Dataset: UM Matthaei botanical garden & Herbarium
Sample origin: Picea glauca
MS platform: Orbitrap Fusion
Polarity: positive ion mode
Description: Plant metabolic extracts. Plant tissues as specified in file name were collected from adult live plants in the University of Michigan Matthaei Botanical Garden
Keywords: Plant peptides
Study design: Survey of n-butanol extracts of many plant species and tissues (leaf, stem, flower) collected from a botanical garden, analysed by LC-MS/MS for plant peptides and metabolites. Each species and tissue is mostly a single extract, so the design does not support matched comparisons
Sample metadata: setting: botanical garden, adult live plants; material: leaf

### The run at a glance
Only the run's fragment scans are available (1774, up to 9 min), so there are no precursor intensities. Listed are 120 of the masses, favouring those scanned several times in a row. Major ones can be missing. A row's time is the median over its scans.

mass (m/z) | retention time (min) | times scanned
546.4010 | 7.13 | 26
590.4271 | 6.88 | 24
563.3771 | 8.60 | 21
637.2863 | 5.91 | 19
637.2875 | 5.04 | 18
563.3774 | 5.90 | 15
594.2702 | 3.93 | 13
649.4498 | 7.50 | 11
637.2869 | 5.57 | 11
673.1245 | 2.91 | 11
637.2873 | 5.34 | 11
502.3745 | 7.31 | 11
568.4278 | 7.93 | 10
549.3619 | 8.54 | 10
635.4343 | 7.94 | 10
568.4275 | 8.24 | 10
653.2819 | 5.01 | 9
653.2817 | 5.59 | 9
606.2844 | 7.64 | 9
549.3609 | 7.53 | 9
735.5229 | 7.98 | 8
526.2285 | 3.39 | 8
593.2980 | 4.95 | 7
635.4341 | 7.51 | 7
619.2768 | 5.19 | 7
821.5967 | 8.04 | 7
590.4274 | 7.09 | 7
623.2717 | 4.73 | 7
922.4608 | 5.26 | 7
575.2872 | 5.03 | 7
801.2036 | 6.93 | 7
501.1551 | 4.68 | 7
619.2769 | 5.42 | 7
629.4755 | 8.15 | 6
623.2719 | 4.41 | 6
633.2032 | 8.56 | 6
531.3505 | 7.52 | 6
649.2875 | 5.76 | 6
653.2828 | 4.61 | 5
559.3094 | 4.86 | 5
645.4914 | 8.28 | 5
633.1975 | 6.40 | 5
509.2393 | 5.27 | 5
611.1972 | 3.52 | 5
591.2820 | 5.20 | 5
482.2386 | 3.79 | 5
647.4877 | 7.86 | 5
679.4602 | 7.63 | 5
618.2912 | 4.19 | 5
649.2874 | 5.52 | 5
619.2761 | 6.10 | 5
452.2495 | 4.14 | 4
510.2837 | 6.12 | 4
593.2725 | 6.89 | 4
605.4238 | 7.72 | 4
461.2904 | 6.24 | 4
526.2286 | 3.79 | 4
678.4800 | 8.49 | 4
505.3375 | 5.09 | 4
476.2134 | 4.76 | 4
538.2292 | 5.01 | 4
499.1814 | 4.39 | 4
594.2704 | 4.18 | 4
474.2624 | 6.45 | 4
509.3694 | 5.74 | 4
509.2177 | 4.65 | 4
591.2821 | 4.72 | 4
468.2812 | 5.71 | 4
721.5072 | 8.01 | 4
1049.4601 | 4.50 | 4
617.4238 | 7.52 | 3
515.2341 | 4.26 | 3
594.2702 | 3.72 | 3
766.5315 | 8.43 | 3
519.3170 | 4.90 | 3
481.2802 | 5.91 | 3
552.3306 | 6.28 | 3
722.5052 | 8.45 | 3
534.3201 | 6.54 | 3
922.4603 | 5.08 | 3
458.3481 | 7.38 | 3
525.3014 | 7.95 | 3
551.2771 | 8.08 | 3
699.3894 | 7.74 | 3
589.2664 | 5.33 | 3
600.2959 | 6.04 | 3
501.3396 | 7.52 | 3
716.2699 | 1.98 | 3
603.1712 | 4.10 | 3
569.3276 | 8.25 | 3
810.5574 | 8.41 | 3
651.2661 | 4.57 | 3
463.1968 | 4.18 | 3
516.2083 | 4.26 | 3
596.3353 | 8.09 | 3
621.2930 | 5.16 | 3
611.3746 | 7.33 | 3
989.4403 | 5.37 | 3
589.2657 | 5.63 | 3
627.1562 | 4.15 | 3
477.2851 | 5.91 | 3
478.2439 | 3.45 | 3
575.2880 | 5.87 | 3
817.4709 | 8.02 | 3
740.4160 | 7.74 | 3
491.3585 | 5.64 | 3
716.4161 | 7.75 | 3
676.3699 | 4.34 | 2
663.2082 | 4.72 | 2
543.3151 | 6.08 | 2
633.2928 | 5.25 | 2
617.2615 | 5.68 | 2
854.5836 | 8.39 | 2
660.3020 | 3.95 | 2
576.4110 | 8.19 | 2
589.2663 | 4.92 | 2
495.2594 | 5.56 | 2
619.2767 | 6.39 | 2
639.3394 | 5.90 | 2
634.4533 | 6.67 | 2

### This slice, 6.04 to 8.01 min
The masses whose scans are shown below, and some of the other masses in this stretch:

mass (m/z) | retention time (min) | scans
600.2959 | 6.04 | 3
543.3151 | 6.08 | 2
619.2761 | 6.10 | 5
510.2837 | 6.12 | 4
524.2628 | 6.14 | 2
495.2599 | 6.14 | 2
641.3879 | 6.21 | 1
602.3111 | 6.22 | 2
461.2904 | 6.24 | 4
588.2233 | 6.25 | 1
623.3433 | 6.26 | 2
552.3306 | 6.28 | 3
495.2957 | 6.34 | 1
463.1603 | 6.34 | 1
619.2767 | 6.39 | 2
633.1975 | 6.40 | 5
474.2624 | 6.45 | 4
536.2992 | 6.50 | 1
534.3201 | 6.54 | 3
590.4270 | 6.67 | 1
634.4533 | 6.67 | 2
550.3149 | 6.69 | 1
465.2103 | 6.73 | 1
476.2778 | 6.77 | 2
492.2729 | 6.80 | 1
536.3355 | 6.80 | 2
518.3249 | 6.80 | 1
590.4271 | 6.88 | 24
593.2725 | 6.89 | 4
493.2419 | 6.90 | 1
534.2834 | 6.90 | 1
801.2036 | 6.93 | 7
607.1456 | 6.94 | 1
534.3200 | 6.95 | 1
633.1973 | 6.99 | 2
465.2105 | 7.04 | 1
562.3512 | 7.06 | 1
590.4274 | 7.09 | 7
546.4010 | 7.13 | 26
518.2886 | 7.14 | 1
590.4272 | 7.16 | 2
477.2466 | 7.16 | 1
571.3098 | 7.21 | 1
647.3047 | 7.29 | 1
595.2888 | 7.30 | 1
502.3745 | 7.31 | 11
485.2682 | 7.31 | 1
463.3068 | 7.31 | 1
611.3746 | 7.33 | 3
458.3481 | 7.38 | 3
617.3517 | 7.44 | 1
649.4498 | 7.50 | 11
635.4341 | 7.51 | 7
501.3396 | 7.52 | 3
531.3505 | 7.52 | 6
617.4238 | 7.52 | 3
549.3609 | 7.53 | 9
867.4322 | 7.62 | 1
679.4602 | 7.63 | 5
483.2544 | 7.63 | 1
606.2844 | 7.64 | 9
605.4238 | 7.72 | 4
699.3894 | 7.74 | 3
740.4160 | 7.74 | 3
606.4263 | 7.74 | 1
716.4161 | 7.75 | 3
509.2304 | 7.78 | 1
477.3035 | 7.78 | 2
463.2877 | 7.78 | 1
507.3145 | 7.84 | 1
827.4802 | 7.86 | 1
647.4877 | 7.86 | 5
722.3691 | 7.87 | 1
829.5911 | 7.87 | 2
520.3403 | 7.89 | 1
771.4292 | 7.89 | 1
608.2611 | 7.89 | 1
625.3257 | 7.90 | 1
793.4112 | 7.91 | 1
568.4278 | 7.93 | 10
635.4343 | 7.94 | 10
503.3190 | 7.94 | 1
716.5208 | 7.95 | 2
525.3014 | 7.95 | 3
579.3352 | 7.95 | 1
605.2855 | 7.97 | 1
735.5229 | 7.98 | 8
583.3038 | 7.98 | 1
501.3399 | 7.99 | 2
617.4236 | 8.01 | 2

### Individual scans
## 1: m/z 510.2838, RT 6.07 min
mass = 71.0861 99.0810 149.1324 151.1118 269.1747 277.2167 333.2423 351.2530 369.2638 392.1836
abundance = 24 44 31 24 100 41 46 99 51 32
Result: Ion formula probably C23H45NO9P+. (p = 0.50).
Peak formulas, by exact mass:
- 392.1836: C17H31NO7P+
- 369.2638: C21H37O5+
- 351.2530: C21H35O4+
- 333.2423: C21H33O3+
- 277.2167: C18H29O2+
- 269.1747: C15H25O4+
- 151.1118: C10H15O+
- 149.1324: C11H17+
- 99.0810: C6H11O+
- 71.0861: C5H11+

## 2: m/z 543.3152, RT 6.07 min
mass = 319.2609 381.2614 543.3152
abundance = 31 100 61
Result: Ion formula probably C26H48NaO10+. (p = 0.54).
Peak formulas, by exact mass:
- 543.3152: C26H48NaO10+ (precursor)
- 381.2614: C20H38NaO5+
- 319.2609: C19H36NaO2+

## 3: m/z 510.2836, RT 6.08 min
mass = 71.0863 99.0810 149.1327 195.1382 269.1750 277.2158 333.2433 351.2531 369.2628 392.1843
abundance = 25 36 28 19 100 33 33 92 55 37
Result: Ion formula probably C23H45NO9P+. (p = 0.50).
Peak formulas, by exact mass:
- 392.1843: C17H31NO7P+
- 369.2628: C21H37O5+
- 351.2531: C21H35O4+
- 333.2433: C21H33O3+
- 277.2158: C18H29O2+
- 269.1750: C15H25O4+
- 195.1382: C12H19O2+
- 149.1327: C11H17+
- 99.0810: C6H11O+
- 71.0863: C5H11+

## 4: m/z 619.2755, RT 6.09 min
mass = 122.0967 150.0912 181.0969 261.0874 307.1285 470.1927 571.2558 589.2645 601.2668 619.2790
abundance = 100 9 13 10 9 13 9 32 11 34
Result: Likely formula C33H38N4O8 ([M+H]+, ion C33H39N4O8+). (p = 0.86).
Peak formulas, by exact mass:
- 619.2790: C33H39N4O8+ (precursor)
- 601.2668: C33H37N4O7+
- 589.2645: C32H37N4O7+
- 571.2558: C32H35N4O6+
- 470.1927: C24H28N3O7+
- 307.1285: C15H19N2O5+
- 261.0874: C13H13N2O4+
- 181.0969: C9H13N2O2+
- 150.0912: C9H12NO+
- 122.0967: C8H12N+

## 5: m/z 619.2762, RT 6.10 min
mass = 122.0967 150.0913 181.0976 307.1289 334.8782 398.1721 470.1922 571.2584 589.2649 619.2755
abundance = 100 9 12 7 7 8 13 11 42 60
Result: Likely formula C33H38N4O8 ([M+H]+, ion C33H39N4O8+). (p = 0.84).
Peak formulas, by exact mass:
- 619.2755: C33H39N4O8+ (precursor)
- 589.2649: C32H37N4O7+
- 571.2584: C32H35N4O6+
- 470.1922: C24H28N3O7+
- 398.1721: C21H24N3O5+
- 307.1289: C15H19N2O5+
- 181.0976: C9H13N2O2+
- 150.0913: C9H12NO+
- 122.0967: C8H12N+

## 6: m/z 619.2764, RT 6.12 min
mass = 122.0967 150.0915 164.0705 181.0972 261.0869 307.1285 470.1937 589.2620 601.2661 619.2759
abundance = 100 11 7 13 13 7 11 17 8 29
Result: Likely formula C33H38N4O8 ([M+H]+, ion C33H39N4O8+). (p = 0.76).
Peak formulas, by exact mass:
- 619.2759: C33H39N4O8+ (precursor)
- 601.2661: C33H37N4O7+
- 470.1937: C24H28N3O7+
- 307.1285: C15H19N2O5+
- 261.0869: C13H13N2O4+
- 181.0972: C9H13N2O2+
- 164.0705: C9H10NO2+
- 150.0915: C9H12NO+
- 122.0967: C8H12N+

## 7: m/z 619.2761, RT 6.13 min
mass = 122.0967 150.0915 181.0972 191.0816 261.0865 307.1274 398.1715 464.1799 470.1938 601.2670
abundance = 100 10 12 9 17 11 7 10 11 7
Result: Likely formula C33H38N4O8 ([M+H]+, ion C33H39N4O8+). (p = 0.77).
Peak formulas, by exact mass:
- 601.2670: C33H37N4O7+
- 470.1938: C24H28N3O7+
- 464.1799: C25H26N3O6+
- 398.1715: C21H24N3O5+
- 261.0865: C13H13N2O4+
- 191.0816: C10H11N2O2+
- 181.0972: C9H13N2O2+
- 150.0915: C9H12NO+
- 122.0967: C8H12N+

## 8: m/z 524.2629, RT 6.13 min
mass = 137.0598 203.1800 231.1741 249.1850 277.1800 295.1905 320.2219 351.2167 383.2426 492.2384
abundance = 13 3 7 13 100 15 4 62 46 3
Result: Precursor loses C2H8NO4P to 383.2426. Formula candidates: C30H38NO7+, score 0.45; C23H43NO10P+, score 0.34. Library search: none.

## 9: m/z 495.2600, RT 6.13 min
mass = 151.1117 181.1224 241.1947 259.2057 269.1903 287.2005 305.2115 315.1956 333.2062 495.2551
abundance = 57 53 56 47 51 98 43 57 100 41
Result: Precursor loses C6H10O5 to 333.2062, C6H12O6 to 315.1956. Formula candidates: C26H39O9+, score 0.60. If C26H39O9+: fragments: 333.2062 C20H29O4+, 315.1956 C20H27O3+, 305.2115 C19H29O3+, 287.2005 C19H27O2+, 269.1903 C19H25O+, 259.2057 C18H27O+, 241.1947 C18H25+, 181.1224 C11H17O2+, 151.1117 C10H15O+. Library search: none.

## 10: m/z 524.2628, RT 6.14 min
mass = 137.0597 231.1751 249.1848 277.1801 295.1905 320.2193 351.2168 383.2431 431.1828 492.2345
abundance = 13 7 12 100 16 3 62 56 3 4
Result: Precursor loses C2H8NO4P to 383.2431. Formula candidates: C23H43NO10P+, score 0.27. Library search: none.

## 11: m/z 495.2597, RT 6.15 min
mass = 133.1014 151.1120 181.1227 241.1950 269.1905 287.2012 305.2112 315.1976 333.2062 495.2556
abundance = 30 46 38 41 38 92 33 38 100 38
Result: Ion formula probably C26H39O9+. Another ion of the same compound would help confirm this. (p = 0.59).
Peak formulas, by exact mass:
- 495.2556: C26H39O9+ (precursor)
- 333.2062: C20H29O4+
- 305.2112: C19H29O3+
- 287.2012: C19H27O2+
- 269.1905: C19H25O+
- 241.1950: C18H25+
- 181.1227: C11H17O2+
- 151.1120: C10H15O+
- 133.1014: C10H13+

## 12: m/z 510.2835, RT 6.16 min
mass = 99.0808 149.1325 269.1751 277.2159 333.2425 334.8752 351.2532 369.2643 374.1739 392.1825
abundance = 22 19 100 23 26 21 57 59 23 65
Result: Ion formula probably C23H45NO9P+. (p = 0.50).
Peak formulas, by exact mass:
- 392.1825: C17H31NO7P+
- 369.2643: C21H37O5+
- 351.2532: C21H35O4+
- 333.2425: C21H33O3+
- 277.2159: C18H29O2+
- 269.1751: C15H25O4+
- 149.1325: C11H17+
- 99.0808: C6H11O+

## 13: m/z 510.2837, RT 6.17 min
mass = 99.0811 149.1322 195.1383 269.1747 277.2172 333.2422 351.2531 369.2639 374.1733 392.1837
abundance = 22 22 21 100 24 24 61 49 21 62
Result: Ion formula probably C23H45NO9P+. (p = 0.50).
Peak formulas, by exact mass:
- 392.1837: C17H31NO7P+
- 369.2639: C21H37O5+
- 351.2531: C21H35O4+
- 333.2422: C21H33O3+
- 277.2172: C18H29O2+
- 269.1747: C15H25O4+
- 195.1383: C12H19O2+
- 149.1322: C11H17+
- 99.0811: C6H11O+

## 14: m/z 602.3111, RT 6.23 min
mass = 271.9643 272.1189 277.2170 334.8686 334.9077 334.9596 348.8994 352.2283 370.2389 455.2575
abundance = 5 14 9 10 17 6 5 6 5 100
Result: Formula candidates: C31H49NNaO7S+, score 0.16. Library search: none.

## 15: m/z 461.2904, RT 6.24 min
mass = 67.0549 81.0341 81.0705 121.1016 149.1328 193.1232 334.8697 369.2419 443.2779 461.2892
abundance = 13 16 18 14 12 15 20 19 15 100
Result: Ion formula probably C27H41O6+. (p = 0.81).
Peak formulas, by exact mass:
- 461.2892: C27H41O6+ (precursor)
- 443.2779: C27H39O5+
- 369.2419: C24H33O3+
- 193.1232: C12H17O2+
- 149.1328: C11H17+
- 121.1016: C9H13+
- 81.0705: C6H9+
- 81.0341: C5H5O+
- 67.0549: C5H7+

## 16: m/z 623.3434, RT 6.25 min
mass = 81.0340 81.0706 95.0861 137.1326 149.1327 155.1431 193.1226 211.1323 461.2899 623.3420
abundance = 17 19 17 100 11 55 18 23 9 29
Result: Ion formula probably C33H51O11+. (p = 0.64).
Peak formulas, by exact mass:
- 623.3420: C33H51O11+ (precursor)
- 461.2899: C27H41O6+
- 211.1323: C12H19O3+
- 193.1226: C12H17O2+
- 155.1431: C10H19O+
- 149.1327: C11H17+
- 137.1326: C10H17+
- 95.0861: C7H11+
- 81.0706: C6H9+
- 81.0340: C5H5O+

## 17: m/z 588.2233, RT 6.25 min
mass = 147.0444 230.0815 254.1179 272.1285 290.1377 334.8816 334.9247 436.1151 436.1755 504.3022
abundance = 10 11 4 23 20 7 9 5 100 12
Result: Formula candidates: C33H34NO9+, score 0.55. If C33H34NO9+: fragments: 436.1755 C25H26NO6+, 290.1377 C16H20NO4+, 272.1285 C16H18NO3+, 254.1179 C16H16NO2+, 230.0815 C13H12NO3+, 147.0444 C9H7O2+. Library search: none.

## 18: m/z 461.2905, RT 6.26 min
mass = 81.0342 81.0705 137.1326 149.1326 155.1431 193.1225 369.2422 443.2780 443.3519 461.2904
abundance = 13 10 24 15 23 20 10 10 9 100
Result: Ion formula probably C27H41O6+. (p = 0.81).
Peak formulas, by exact mass:
- 461.2904: C27H41O6+ (precursor)
- 443.2780: C27H39O5+
- 369.2422: C24H33O3+
- 193.1225: C12H17O2+
- 155.1431: C10H19O+
- 149.1326: C11H17+
- 137.1326: C10H17+
- 81.0705: C6H9+
- 81.0342: C5H5O+

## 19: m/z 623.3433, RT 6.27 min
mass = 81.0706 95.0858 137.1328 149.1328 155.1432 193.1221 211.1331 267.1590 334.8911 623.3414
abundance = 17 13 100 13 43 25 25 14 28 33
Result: Ion formula probably C33H51O11+. (p = 0.64).
Peak formulas, by exact mass:
- 623.3414: C33H51O11+ (precursor)
- 267.1590: C15H23O4+
- 211.1331: C12H19O3+
- 193.1221: C12H17O2+
- 155.1432: C10H19O+
- 149.1328: C11H17+
- 137.1328: C10H17+
- 95.0858: C7H11+
- 81.0706: C6H9+

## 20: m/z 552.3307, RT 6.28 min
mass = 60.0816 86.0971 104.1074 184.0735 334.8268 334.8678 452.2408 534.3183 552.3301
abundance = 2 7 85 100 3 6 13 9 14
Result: A weak lead: LPC 18:2;O2, C26H50NO9P, [M+H]+. (p = 0.90).
Peak formulas, by exact mass:
- 552.3301: C26H51NO9P+ (precursor)
- 534.3183: C26H49NO8P+
- 452.2408: C20H39NO8P+
- 184.0735: C5H15NO4P+
- 104.1074: C5H14NO+
- 86.0971: C5H12N+

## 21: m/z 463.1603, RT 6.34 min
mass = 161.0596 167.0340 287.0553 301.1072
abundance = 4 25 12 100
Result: Likely formula C23H26O10 ([M+H]+, ion C23H27O10+). (p = 0.73). Likely class: Flavonoids.
Peak formulas, by exact mass:
- 301.1072: C17H17O5+
- 287.0553: C15H11O6+
- 167.0340: C8H7O4+
- 161.0596: C10H9O2+

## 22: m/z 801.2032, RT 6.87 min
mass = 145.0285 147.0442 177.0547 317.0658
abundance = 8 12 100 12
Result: [M+H]+ of C41H36O17; a weak lead is COc1cc(C=CC(=O)OCC2OC(Oc3c(-c4ccc(O)c(OC)c4)oc4cc(O)cc(O)c4c3=O)C(O)C(OC(=O)C=Cc3ccc(O)cc3)C2O)ccc1O or something close to it. (p = 0.52). Likely class: Flavonoids.
Peak formulas, by exact mass:
- 317.0658: C16H13O7+
- 177.0547: C10H9O3+
- 147.0442: C9H7O2+
- 145.0285: C9H5O2+
Ranked candidates for C41H36O17 [M+H]+:
- COc1cc(C=CC(=O)OCC2OC(Oc3c(-c4ccc(O)c(OC)c4)oc4cc(O)cc(O)c4c3=O)C(O)C(OC(=O)C=Cc3ccc(O)cc3)C2O)ccc1O, p=25%
- none of these, p=75%

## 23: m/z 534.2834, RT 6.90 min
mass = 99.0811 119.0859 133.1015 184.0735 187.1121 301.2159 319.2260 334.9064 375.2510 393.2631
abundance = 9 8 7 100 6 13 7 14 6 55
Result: Precursor loses C2H8NO4P to 393.2631. By mass alone: 133.1015 C10H13+, 119.0859 C9H11+, 99.0811 C6H11O+. Formula candidates: C32H40NO6+, score 0.10. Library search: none.

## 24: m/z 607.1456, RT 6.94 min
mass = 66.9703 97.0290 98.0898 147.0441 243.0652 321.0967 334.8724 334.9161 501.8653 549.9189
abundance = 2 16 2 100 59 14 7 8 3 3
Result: Formula candidates: C31H27O13+, score 0.56. If right, neutral C31H26O13, [M+H]+. If C31H27O13+: fragments: 321.0967 C16H17O7+, 243.0652 C14H11O4+, 147.0441 C9H7O2+, 97.0290 C5H5O2+. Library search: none.

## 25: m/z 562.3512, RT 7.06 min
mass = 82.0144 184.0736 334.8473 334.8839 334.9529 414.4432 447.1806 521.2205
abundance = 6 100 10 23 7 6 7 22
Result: Likely formula C28H52NO8P ([M+H]+, ion C28H53NO8P+). (p = 0.73).
Peak formulas, by exact mass:
- 184.0736: C5H15NO4P+

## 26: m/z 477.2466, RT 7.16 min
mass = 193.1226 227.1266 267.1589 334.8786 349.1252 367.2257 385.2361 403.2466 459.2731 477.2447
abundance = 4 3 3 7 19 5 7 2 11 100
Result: Precursor loses C2H2O3 to 403.2466. No formula scored well. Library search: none.

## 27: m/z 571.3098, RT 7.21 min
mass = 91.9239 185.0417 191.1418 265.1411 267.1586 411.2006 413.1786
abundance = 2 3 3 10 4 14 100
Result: Ion formula probably C28H44N4NaO7+. Another ion of the same compound would help confirm this. (p = 0.52).
Peak formulas, by exact mass:
- 413.1786: C19H26N4NaO5+
- 411.2006: C20H28N4NaO4+

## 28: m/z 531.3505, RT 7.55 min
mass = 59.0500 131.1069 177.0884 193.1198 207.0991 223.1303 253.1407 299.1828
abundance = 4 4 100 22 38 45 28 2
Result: Formula candidates: C26H52NaO9+, score 0.27. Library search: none.

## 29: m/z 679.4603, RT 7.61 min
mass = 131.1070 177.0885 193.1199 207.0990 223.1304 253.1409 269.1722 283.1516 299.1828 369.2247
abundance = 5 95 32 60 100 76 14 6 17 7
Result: [M+Na]+ of C33H68O12, probably PPG (11), CC(O)COC(C)COC(C)COC(C)COC(C)COC(C)COC(C)COC(C)COC(C)COC(C)COC(C)CO. (p = 0.81). Likely class: Organooxygen compounds. Another ion of the same compound would help confirm this.
Peak formulas, by exact mass:
- 299.1828: C14H28NaO5+
- 269.1722: C13H26NaO4+
- 131.1070: C7H15O2+

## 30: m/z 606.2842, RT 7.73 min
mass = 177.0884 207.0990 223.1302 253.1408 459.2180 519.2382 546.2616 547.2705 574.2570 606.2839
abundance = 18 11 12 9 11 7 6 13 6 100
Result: Precursor loses CH4O to 574.2570, C2H4O2 to 546.2616. No formula scored well. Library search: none.

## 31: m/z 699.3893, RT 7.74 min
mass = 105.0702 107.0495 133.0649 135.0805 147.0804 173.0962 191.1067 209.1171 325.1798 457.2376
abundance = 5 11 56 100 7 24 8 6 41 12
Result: [M+H]+ of C43H54O8; a weak lead is CCCCOCC(O)COc1ccc(C(C)(C)c2ccc(OCC(O)COc3ccc(C(C)(C)c4ccc(OCC5CO5)cc4)cc3)cc2)cc1 or something close to it. (p = 0.52). Likely class: Benzene and substituted derivatives.
Peak formulas, by exact mass:
- 457.2376: C30H33O4+
- 325.1798: C21H25O3+
- 209.1171: C12H17O3+
- 191.1067: C12H15O2+
- 173.0962: C12H13O+
- 147.0804: C10H11O+
- 135.0805: C9H11O+
- 133.0649: C9H9O+
- 107.0495: C7H7O+
- 105.0702: C8H9+
Ranked candidates for C43H54O8 [M+H]+:
- CCCCOCC(O)COc1ccc(C(C)(C)c2ccc(OCC(O)COc3ccc(C(C)(C)c4ccc(OCC5CO5)cc4)cc3)cc2)cc1, p=40%
- CC(C)COCC(O)COc1ccc(C(C)(C)c2ccc(OCC(O)COc3ccc(C(C)(C)c4ccc(OCC5CO5)cc4)cc3)cc2)cc1, p=12%
- none of these, p=48%

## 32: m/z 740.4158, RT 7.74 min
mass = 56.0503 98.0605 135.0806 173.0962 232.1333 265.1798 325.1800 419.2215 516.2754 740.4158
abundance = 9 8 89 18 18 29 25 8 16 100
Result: Ion formula probably C45H58NO8+. (p = 0.59).
Peak formulas, by exact mass:
- 740.4158: C45H58NO8+ (precursor)
- 516.2754: C32H38NO5+
- 419.2215: C27H31O4+
- 325.1800: C21H25O3+
- 265.1798: C16H25O3+
- 232.1333: C14H18NO2+
- 173.0962: C12H13O+
- 135.0806: C9H11O+
- 98.0605: C5H8NO+
- 56.0503: C3H6N+

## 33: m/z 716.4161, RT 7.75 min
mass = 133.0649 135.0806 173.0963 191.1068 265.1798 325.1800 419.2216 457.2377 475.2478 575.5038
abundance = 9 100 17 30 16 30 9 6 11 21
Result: Appears at about the same time as scan 31, and together they fit one molecule, C43H54O8, as [M+H]+ there and [M+NH4]+ here. [M+NH4]+ of C43H54O8; a weak lead is CCCCOCC(O)COc1ccc(C(C)(C)c2ccc(OCC(O)COc3ccc(C(C)(C)c4ccc(OCC5CO5)cc4)cc3)cc2)cc1 or something close to it. (p = 0.51).
Peak formulas, by exact mass:
- 475.2478: C30H35O5+
- 457.2377: C30H33O4+
- 419.2216: C27H31O4+
- 325.1800: C21H25O3+
- 265.1798: C16H25O3+
- 191.1068: C12H15O2+
- 173.0963: C12H13O+
- 135.0806: C9H11O+
- 133.0649: C9H9O+
Ranked candidates for C43H54O8 [M+NH4]+:
- CCCCOCC(O)COc1ccc(C(C)(C)c2ccc(OCC(O)COc3ccc(C(C)(C)c4ccc(OCC5CO5)cc4)cc3)cc2)cc1, p=37%
- CC(C)COCC(O)COc1ccc(C(C)(C)c2ccc(OCC(O)COc3ccc(C(C)(C)c4ccc(OCC5CO5)cc4)cc3)cc2)cc1, p=15%
- none of these, p=48%

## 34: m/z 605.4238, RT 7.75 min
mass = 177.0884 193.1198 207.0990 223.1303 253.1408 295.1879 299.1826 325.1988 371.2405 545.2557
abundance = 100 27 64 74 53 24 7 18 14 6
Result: [M+Na]+ of C30H62O10; a weak lead is Polidocanol, CCCCCCCCCCCCOCCOCCOCCOCCOCCOCCOCCOCCOCCO or something close to it. Another ion of the same compound would help confirm this. (p = 0.68).
Peak formulas, by exact mass:
- 371.2405: C18H36NaO6+
- 299.1826: C14H28NaO5+

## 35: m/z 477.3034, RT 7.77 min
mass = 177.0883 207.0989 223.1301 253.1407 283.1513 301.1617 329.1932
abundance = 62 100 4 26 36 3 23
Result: No formula scored well. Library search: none.

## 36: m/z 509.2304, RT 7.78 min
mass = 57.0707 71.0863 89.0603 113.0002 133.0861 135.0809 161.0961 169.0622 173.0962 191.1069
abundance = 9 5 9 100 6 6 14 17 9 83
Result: Ion formula probably C26H38O8P+. (p = 0.57).
Peak formulas, by exact mass:
- 191.1069: C12H15O2+
- 173.0962: C12H13O+
- 169.0622: C5H14O4P+
- 161.0961: C11H13O+
- 135.0809: C9H11O+
- 133.0861: C6H13O3+
- 113.0002: CH6O4P+
- 89.0603: C4H9O2+
- 71.0863: C5H11+
- 57.0707: C4H9+

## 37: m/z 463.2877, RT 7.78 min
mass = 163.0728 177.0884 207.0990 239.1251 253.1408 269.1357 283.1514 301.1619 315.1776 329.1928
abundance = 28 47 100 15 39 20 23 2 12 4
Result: Ion formula probably C19H39N6O7+. (p = 0.58).
Peak formulas, by exact mass:
- 315.1776: C12H23N6O4+
- 283.1514: C10H23N2O7+
- 269.1357: C9H21N2O7+
- 207.0990: C8H11N6O+
- 177.0884: C7H9N6+
- 163.0728: C6H7N6+

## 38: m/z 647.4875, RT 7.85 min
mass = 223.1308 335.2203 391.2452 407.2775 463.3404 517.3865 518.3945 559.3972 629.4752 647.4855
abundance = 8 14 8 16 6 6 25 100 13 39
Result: Likely formula C37H68O7 ([M+Na]+, ion C37H68NaO7+). (p = 0.77).
Peak formulas, by exact mass:
- 647.4855: C37H68NaO7+ (precursor)
- 629.4752: C37H66NaO6+
- 559.3972: C32H56NaO6+
- 517.3865: C30H54NaO5+
- 391.2452: C21H36NaO5+
- 223.1308: C11H20NaO3+

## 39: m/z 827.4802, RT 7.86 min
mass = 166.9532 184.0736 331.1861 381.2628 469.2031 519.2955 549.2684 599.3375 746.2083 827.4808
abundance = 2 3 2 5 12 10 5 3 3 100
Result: Ion formula C43H71O15+; adduct and structure open. Another ion of the same compound would help confirm this.

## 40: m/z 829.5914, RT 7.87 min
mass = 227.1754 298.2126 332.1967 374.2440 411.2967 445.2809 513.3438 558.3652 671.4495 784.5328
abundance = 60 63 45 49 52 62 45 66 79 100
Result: Precursor loses C2H7N to 784.5328. No formula scored well. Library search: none.

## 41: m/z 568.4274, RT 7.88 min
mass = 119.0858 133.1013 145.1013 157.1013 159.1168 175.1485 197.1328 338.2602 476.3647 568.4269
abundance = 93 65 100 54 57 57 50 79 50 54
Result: By mass alone: 159.1168 C12H15+, 157.1013 C12H13+, 145.1013 C11H13+, 133.1013 C10H13+, 119.0858 C9H11+. Formula candidates: C36H59NO2P+, score 0.13. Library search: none.

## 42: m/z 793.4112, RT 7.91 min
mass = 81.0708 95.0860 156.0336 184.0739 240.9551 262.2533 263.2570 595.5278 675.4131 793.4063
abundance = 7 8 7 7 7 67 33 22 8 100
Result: By mass alone: 95.0860 C7H11+, 81.0708 C6H9+. No formula scored well. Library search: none.

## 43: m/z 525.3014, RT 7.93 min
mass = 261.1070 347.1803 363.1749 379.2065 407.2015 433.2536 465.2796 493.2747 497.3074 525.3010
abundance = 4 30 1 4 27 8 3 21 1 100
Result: Precursor loses CH4O to 493.2747, C2H4O2 to 465.2796. No formula scored well. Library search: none.

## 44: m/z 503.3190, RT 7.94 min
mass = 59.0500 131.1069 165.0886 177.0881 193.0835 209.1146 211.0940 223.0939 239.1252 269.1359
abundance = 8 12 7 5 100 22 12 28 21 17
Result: By mass alone: 131.1069 C7H15O2+, 59.0500 C3H7O+. No formula scored well. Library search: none.

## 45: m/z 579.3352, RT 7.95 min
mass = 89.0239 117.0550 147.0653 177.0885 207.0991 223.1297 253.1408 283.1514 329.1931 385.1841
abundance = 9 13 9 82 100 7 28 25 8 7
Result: By mass alone: 117.0550 C5H9O3+, 89.0239 C3H5O3+. No formula scored well. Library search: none.

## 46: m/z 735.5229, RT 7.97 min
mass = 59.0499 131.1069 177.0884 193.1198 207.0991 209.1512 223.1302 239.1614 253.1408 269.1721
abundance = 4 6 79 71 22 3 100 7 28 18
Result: Ion formula probably C37H76NaO12+. Another ion of the same compound would help confirm this. (p = 0.66).
Peak formulas, by exact mass:
- 269.1721: C13H26NaO4+
- 239.1614: C12H24NaO3+
- 131.1069: C7H15O2+
- 59.0499: C3H7O+

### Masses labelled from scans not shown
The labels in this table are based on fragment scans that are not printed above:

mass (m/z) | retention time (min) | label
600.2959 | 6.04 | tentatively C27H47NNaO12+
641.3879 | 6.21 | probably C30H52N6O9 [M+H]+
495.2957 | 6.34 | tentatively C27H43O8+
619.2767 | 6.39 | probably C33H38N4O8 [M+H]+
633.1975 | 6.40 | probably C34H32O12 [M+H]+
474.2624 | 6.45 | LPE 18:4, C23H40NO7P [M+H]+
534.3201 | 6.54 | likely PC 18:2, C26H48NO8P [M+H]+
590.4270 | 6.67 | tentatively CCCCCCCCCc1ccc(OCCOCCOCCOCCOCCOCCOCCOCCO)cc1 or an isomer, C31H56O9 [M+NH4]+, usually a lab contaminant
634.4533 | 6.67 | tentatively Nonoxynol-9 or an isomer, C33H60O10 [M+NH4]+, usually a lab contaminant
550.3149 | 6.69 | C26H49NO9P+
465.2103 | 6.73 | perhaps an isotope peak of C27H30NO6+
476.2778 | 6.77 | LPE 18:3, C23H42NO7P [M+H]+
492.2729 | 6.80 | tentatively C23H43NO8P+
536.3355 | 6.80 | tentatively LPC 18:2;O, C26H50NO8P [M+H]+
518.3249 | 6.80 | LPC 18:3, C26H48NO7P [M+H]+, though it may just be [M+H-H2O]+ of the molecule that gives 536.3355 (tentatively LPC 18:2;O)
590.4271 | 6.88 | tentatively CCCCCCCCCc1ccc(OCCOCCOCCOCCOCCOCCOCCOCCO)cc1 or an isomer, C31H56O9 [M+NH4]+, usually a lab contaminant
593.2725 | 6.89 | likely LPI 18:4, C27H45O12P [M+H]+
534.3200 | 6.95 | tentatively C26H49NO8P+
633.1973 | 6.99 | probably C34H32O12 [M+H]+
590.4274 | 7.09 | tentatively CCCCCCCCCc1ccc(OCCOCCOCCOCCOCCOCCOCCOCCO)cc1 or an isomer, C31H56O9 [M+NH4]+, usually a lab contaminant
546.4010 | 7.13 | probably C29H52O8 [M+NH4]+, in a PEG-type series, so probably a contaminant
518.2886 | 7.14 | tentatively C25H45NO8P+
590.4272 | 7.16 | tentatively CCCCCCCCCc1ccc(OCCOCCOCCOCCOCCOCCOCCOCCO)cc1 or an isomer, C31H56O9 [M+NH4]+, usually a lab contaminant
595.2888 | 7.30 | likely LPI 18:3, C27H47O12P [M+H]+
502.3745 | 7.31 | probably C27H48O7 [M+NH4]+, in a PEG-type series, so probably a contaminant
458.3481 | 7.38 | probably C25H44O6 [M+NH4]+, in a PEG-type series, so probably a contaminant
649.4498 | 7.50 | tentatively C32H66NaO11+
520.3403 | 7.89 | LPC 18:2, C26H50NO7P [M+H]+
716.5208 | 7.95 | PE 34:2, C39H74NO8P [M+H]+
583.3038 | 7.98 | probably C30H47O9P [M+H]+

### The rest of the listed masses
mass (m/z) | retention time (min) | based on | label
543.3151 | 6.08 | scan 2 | tentatively C26H48NaO10+
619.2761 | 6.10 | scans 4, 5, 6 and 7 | probably C33H38N4O8 [M+H]+
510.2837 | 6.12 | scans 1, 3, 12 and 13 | tentatively C23H45NO9P+
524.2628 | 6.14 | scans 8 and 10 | unassigned
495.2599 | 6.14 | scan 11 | tentatively C26H39O9+
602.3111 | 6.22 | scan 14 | unassigned
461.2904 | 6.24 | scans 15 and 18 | tentatively C27H41O6+
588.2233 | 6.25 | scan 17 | unassigned
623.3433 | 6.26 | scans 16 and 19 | tentatively C33H51O11+
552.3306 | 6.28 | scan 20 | tentatively LPC 18:2;O2, C26H50NO9P [M+H]+
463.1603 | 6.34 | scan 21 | probably C23H26O10 [M+H]+
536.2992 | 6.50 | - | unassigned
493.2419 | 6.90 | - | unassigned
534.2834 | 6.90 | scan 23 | unassigned
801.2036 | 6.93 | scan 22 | tentatively COc1cc(C=CC(=O)OCC2OC(Oc3c(-c4ccc(O)c(OC)c4)oc4cc(O)cc(O)c4c3=O)C(O)C(OC(=O)C=Cc3ccc(O)cc3)C2O)ccc1O or an isomer, C41H36O17 [M+H]+
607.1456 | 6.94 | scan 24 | unassigned
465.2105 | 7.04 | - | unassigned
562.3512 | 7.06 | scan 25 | probably C28H52NO8P [M+H]+
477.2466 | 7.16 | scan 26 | unassigned
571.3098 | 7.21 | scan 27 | tentatively C28H44N4NaO7+
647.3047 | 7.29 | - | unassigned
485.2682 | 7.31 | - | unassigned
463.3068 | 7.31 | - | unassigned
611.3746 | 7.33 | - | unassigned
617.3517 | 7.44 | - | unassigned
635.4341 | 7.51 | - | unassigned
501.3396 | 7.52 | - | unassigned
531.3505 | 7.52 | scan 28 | unassigned
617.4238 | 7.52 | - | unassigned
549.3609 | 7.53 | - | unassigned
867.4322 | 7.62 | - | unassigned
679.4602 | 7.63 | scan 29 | likely PPG (11), C33H68O12 [M+Na]+, usually a lab contaminant
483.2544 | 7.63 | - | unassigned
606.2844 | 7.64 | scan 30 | unassigned
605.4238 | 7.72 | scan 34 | tentatively Polidocanol or an isomer, C30H62O10 [M+Na]+, usually a lab contaminant
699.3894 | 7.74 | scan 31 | tentatively CCCCOCC(O)COc1ccc(C(C)(C)c2ccc(OCC(O)COc3ccc(C(C)(C)c4ccc(OCC5CO5)cc4)cc3)cc2)cc1 or an isomer, C43H54O8 [M+H]+
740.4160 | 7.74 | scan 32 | tentatively C45H58NO8+
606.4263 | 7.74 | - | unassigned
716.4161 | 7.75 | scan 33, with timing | probably [M+NH4]+ of the molecule that gives 699.3894 (C43H54O8)
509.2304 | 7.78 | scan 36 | tentatively C26H38O8P+
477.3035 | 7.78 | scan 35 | unassigned
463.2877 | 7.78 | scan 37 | tentatively C19H39N6O7+
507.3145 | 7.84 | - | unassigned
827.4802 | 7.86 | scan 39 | probably C43H71O15+
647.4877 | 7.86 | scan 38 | probably C37H68O7 [M+Na]+
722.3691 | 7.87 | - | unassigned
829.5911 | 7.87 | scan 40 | unassigned
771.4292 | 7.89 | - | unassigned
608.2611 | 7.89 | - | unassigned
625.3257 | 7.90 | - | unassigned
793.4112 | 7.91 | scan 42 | unassigned
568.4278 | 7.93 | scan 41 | unassigned
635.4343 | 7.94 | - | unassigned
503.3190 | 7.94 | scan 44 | unassigned
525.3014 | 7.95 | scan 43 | unassigned
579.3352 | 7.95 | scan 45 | unassigned
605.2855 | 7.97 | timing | probably [M+Na]+ of the molecule that gives 583.3038 (C30H47O9P)
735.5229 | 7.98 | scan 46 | tentatively C37H76NaO12+
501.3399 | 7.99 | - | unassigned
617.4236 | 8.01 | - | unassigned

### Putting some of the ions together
- At 7.74 min, 2 masses probably come from one molecule, tentatively CCCCOCC(O)COc1ccc(C(C)(C)c2ccc(OCC(O)COc3ccc(C(C)(C)c4ccc(OCC5CO5)cc4)cc3)cc2)cc1 or an isomer (C43H54O8): 699.3894 [M+H]+ and 716.4161 [M+NH4]+.
- At 7.98 min, 2 masses probably come from one molecule, C30H47O9P: 583.3038 [M+H]+ and 605.2855 [M+Na]+.